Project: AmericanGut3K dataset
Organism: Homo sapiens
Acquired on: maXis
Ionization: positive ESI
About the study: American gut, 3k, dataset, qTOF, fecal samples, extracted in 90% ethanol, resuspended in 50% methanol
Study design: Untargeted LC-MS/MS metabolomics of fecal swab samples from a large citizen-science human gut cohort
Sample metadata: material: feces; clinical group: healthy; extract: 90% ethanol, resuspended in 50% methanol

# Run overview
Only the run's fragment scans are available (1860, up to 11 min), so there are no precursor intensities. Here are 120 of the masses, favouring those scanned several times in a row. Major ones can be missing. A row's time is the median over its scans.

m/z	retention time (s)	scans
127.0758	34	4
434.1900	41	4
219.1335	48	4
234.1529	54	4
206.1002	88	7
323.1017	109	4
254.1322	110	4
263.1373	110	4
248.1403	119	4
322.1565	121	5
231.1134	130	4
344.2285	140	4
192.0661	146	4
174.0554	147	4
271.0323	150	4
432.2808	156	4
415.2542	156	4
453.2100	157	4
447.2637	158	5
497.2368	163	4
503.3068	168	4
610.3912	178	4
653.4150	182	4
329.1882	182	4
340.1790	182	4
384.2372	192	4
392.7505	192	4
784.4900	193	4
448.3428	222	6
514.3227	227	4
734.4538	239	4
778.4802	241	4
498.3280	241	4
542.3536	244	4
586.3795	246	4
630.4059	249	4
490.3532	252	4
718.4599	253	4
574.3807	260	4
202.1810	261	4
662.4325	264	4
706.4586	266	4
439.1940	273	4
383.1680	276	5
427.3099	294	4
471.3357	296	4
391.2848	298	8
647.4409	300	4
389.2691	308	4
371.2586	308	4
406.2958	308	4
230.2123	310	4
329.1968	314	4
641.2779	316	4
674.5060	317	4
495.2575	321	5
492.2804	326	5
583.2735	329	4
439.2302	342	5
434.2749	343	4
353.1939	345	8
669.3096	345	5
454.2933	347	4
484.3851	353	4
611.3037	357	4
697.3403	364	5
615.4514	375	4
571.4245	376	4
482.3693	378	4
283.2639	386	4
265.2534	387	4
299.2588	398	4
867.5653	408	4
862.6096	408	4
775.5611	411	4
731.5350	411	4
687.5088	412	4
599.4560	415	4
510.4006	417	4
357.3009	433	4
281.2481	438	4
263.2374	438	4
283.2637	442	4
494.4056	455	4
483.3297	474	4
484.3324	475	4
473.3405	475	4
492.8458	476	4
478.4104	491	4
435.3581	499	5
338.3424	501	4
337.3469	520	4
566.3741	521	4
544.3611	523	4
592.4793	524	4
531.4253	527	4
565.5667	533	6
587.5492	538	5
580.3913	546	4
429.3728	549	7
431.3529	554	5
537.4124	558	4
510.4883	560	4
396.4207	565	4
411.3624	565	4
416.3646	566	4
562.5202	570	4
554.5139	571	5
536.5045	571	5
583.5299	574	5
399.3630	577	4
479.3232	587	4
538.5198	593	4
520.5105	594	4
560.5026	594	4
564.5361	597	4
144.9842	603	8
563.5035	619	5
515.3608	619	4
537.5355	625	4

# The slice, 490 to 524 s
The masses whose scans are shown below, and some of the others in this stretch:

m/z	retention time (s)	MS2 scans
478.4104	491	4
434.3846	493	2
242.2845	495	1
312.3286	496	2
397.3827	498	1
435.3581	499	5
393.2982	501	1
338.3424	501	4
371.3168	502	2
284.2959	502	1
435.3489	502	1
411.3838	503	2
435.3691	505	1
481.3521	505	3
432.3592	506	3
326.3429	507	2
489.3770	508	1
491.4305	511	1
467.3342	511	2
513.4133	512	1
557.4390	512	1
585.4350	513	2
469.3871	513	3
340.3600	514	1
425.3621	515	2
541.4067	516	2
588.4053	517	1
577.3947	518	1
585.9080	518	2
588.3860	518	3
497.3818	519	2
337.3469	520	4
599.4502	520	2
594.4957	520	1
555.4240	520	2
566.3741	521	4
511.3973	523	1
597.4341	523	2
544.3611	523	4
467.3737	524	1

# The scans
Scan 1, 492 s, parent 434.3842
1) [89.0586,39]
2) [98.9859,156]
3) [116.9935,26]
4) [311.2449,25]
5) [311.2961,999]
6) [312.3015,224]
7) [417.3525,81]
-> Ion formula C24H52NO5+; adduct and structure open. Some main peaks are unassigned, so the spectrum may be mixed.

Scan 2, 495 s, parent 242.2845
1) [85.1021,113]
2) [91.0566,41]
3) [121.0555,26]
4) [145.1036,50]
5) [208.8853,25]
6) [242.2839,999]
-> Ion formula C16H36N+; adduct and structure open.

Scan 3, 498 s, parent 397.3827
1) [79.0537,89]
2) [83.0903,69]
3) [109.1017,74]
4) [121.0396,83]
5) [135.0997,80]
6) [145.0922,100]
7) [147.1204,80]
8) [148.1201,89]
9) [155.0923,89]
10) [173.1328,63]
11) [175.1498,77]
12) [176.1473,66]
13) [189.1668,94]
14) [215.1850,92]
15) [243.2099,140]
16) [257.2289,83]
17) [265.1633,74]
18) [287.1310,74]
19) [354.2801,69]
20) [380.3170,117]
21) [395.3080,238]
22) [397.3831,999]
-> Ion formula C29H49+; adduct and structure open. This scan alone may not settle the call.

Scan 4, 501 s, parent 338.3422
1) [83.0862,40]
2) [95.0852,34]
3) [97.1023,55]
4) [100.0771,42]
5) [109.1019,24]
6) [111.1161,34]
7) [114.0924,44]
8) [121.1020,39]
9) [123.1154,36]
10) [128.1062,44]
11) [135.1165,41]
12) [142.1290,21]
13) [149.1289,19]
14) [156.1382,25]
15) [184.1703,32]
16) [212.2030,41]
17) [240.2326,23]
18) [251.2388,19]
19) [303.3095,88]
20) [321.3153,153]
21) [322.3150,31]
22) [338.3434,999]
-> Likely formula C22H43NO ([M+H]+, ion C22H44NO+).
Peaks: 83.0862 C6H11+; 95.0852 C7H11+; 97.1023 C7H13+; 109.1019 C8H13+; 114.0924 C6H12NO+; 121.1020 C9H13+; 135.1165 C10H15+; 156.1382 C9H18NO+; 184.1703 C11H22NO+; 240.2326 C15H30NO+ (C7H14 lost); 251.2388 C17H31O+ (C5H13N lost); 321.3153 C22H41O+ (NH3 lost); 338.3434 C22H44NO+ precursor

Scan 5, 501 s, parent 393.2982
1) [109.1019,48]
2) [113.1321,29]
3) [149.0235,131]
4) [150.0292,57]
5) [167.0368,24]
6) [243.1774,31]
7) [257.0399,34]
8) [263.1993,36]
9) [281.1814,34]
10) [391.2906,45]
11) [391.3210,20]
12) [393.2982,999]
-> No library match. No confident formula. By mass alone: 113.1321 C8H17+, 109.1019 C8H13+.

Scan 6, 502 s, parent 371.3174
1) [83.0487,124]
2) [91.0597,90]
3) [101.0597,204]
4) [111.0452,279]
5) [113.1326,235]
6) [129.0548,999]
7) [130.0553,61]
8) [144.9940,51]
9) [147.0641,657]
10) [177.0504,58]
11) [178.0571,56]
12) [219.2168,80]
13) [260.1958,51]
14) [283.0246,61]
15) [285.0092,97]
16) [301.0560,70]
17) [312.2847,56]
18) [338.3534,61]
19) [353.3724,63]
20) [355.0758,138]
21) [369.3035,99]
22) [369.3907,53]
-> Tentatively Di(2-ethylhexyl) adipate, CCCCC(CC)COC(=O)CCCCC(=O)OCC(CC)CCCC (C22H42O4, [M+H]+). Likely class: Fatty Acyls. This scan alone may not settle the call.
Possible structures for C22H42O4 [M+H]+ (probability): Di(2-ethylhexyl) adipate, CCCCC(CC)COC(=O)CCCCC(=O)OCC(CC)CCCC, p=0.51; Dioctyl adipate, CCCCCCCCOC(=O)CCCCC(=O)OCCCCCCCC, p=0.07; dioctan-2-yl hexanedioate, CCCCCCC(C)OC(=O)CCCCC(=O)OC(C)CCCCCC, p=0.03; not listed, p=0.39
Peaks: 83.0487 C5H7O+; 101.0597 C5H9O2+; 111.0452 C6H7O2+; 113.1326 C8H17+; 129.0548 C6H9O3+

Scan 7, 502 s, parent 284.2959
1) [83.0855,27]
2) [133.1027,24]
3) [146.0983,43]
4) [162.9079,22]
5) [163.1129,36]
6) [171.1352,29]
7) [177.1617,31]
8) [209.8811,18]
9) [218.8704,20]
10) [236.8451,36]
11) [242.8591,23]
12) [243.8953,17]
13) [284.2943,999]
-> Tentative composition C18H38NO+. This scan alone may not settle the call.

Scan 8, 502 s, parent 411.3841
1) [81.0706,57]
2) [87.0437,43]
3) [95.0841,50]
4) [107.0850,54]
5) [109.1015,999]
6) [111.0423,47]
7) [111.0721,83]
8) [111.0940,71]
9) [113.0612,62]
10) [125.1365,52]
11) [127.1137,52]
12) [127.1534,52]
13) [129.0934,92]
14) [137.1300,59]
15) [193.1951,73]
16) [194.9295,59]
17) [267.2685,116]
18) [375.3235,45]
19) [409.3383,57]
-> Tentative composition C26H51O3+.
Possible structures for C26H50O3 [M+H]+ (probability): 4-(oxolan-2-yl)butan-2-yl octadecanoate, CCCCCCCCCCCCCCCCCC(=O)OC(C)CCC1CCCO1, p=0.13; octyl (Z,12R)-12-hydroxyoctadec-9-enoate, CCCCCCCCOC(=O)CCCCCCCC=CCC(O)CCCCCC, p=0.05; not listed, p=0.82
Peaks: 81.0706 C6H9+; 87.0437 C4H7O2+; 107.0850 C8H11+; 109.1015 C8H13+; 193.1951 C14H25+; 267.2685 C18H35O+

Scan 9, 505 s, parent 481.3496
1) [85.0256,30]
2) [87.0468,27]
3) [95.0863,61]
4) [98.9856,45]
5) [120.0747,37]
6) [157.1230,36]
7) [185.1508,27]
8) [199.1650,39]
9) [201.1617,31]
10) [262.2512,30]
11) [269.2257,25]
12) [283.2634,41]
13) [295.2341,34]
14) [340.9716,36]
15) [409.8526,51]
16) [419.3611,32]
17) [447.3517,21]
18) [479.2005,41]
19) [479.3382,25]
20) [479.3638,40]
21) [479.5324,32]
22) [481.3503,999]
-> Tentative composition C26H50NaO6+. Another ion of the same compound would help confirm this.

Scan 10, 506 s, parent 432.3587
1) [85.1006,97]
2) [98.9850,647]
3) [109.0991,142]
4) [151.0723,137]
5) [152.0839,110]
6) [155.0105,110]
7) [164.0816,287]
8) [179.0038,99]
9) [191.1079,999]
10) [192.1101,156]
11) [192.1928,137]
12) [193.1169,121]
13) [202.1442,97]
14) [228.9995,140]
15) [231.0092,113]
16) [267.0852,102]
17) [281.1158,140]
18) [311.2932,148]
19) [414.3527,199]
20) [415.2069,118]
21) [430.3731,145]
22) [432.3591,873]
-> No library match. No confident formula. By mass alone: 85.1006 C6H13+.

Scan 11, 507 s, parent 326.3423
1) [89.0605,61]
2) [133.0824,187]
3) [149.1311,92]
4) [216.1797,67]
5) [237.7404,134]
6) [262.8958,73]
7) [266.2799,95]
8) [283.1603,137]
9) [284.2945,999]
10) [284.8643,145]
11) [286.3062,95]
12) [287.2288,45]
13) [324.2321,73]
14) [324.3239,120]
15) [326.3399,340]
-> Tentative composition C21H44NO+.
Possible structures for C21H43NO [M+H]+ (probability): N-propan-2-yloctadecanamide, CCCCCCCCCCCCCCCCCC(=O)NC(C)C, p=0.13; not listed, p=0.87
Peaks: 284.2945 C18H38NO+ (C3H6 lost); 326.3399 C21H44NO+ precursor

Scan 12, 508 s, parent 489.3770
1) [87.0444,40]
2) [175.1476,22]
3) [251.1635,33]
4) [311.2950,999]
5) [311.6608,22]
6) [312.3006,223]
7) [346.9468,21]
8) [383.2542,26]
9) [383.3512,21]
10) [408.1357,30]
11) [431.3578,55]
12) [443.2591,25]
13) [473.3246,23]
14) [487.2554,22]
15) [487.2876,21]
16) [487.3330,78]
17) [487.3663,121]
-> Likely formula C27H52O7 ([M+H]+, ion C27H53O7+).
Possible structures for C27H52O7 [M+H]+ (probability): CCCCCCCCCCCCCCCCCC(=O)OCCOCCOCCOCCC(=O)O, p=0.38; CCCCCCCCCCCCCCCCCC(=O)OCCOCCOCCOCC(=O)OC, p=0.10; not listed, p=0.52
Peaks: 311.2950 C20H39O2+

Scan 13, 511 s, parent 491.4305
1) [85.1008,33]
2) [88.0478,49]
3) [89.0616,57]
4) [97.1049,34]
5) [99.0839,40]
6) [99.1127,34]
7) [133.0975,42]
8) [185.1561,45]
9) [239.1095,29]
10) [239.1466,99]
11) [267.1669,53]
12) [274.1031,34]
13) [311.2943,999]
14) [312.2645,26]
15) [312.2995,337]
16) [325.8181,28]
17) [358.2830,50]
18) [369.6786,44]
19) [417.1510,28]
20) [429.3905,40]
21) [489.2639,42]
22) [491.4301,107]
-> Ion formula C28H59O6+; adduct and structure open. This scan alone may not settle the call. Some main peaks are unassigned, so the spectrum may be mixed.

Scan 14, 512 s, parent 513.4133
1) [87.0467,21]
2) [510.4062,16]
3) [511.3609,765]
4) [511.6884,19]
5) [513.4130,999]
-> Ion formula C28H58NaO6+; adduct and structure open. Another ion of the same compound would help confirm this.

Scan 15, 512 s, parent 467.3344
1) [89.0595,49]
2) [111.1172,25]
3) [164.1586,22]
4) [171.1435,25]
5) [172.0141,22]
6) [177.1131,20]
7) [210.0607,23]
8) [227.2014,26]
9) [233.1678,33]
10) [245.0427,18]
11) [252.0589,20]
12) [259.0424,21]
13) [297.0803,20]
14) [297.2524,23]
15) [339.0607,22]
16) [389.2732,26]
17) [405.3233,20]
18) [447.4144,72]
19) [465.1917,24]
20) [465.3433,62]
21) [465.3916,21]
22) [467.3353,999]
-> Tentative composition C27H47O6+. This scan alone may not settle the call.

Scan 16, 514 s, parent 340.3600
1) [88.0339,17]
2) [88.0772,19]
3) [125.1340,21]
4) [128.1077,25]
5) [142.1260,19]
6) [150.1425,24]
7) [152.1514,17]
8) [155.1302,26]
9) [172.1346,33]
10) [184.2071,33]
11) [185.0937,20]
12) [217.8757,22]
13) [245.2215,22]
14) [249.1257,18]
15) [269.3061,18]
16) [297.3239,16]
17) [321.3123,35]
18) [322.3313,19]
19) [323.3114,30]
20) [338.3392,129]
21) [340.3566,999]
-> Tentative composition C22H46NO+. This scan alone may not settle the call.

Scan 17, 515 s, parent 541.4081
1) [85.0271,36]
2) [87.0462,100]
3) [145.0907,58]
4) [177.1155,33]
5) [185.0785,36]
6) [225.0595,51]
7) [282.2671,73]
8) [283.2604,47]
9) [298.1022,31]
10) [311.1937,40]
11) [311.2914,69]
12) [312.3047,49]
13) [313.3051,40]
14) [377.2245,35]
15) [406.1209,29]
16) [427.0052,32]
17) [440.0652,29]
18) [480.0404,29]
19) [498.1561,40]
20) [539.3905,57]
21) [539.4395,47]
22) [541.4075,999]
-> Tentative composition C29H58NaO7+. Another ion of the same compound would help confirm this.

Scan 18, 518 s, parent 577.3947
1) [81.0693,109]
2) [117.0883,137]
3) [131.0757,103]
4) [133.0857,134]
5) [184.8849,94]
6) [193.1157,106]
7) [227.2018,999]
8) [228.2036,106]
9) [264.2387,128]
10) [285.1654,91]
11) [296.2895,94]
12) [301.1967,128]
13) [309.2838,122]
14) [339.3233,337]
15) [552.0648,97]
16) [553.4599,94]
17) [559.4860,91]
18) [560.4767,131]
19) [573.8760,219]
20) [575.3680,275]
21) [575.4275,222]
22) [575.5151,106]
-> Tentative composition C30H57O10+.

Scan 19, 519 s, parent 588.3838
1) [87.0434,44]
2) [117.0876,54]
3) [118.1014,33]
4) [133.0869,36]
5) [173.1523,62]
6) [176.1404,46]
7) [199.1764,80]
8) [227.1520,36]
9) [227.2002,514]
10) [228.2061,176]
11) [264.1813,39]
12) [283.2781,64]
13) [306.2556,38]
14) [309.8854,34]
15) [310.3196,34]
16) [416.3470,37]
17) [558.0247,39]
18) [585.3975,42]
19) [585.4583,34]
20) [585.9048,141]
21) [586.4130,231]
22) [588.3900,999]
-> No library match. No confident formula. By mass alone: 87.0434 C4H7O2+.

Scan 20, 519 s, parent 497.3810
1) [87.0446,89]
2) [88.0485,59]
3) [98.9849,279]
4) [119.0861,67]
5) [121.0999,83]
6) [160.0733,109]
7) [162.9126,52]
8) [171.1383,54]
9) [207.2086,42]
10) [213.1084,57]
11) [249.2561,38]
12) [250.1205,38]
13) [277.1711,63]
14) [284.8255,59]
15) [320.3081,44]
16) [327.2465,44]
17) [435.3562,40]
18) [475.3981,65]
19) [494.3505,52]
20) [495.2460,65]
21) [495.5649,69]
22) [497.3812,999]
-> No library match. No confident formula. By mass alone: 119.0861 C9H11+, 87.0446 C4H7O2+.

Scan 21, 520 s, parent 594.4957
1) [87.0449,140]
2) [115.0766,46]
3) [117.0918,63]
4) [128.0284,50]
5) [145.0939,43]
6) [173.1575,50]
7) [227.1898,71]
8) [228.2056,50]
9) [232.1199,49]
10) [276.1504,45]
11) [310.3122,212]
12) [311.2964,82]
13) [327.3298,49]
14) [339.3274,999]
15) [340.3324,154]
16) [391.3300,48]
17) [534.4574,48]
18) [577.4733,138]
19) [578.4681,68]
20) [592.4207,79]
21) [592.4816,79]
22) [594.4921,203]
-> Tentative composition C32H68NO8+. This scan alone may not settle the call. Some main peaks are unassigned, so the spectrum may be mixed.

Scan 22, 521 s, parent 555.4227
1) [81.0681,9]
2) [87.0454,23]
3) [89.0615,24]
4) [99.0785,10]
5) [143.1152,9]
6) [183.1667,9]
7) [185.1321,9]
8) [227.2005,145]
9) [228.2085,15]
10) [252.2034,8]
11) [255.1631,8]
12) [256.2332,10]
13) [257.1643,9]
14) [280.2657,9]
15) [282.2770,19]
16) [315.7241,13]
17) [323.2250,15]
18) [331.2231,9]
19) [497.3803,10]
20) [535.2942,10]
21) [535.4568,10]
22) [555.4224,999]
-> [M+Na]+ of C30H60O7; a weak lead is CCCCCCCCCCCC(=O)OCCOCCOCCOCCOCCOCCCCCCCC or something close to it. This scan alone may not settle the call.
Peaks: 185.1321 C14H17+; 227.2005 C14H27O2+; 497.3803 C27H54NaO6+ (C3H6O lost); 555.4224 C30H60NaO7+ precursor

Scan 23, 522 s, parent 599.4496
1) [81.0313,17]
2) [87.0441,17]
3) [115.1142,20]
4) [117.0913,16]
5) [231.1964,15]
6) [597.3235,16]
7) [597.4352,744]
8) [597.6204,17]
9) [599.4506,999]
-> Tentative composition C32H64NaO8+. Another ion of the same compound would help confirm this.

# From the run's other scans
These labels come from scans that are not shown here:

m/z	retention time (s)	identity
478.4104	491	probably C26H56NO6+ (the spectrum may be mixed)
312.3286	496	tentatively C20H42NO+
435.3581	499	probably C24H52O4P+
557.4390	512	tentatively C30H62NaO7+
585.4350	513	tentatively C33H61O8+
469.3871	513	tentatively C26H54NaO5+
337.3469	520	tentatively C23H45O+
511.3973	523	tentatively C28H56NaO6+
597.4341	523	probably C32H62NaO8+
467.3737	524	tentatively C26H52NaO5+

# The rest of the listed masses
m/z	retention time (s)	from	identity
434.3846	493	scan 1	probably C24H52NO5+ (the spectrum may be mixed)
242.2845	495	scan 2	probably C16H36N+
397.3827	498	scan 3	probably C29H49+
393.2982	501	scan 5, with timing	probably [M+Na]+ of the molecule that gives 371.3168 (tentatively Di(2-ethylhexyl) adipate), usually a lab contaminant
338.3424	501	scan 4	probably C22H43NO [M+H]+
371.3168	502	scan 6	tentatively Di(2-ethylhexyl) adipate, C22H42O4 [M+H]+, usually a lab contaminant
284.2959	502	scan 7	tentatively C18H38NO+
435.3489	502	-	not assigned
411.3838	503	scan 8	tentatively C26H51O3+
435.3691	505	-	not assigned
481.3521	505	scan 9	tentatively C26H50NaO6+
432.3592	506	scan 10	not assigned
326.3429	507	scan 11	tentatively C21H44NO+
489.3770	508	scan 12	probably C27H52O7 [M+H]+
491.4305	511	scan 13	probably C28H59O6+ (the spectrum may be mixed)
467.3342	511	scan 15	tentatively C27H47O6+
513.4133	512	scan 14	probably C28H58NaO6+
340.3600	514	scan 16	tentatively C22H46NO+
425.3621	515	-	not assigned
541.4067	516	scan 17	tentatively C29H58NaO7+
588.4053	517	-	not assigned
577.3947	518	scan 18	tentatively C30H57O10+
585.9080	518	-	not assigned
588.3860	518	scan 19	not assigned
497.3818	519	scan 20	not assigned
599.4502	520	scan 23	tentatively C32H64NaO8+
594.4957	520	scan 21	tentatively C32H68NO8+ (the spectrum may be mixed)
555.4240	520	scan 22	tentatively CCCCCCCCCCCC(=O)OCCOCCOCCOCCOCCOCCCCCCCC or an isomer, C30H60O7 [M+Na]+, usually a lab contaminant
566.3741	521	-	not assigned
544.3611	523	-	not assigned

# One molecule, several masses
- At 502 s, 2 masses probably come from one molecule, tentatively Di(2-ethylhexyl) adipate (C22H42O4), usually a lab contaminant: 371.3168 [M+H]+ and 393.2982 [M+Na]+.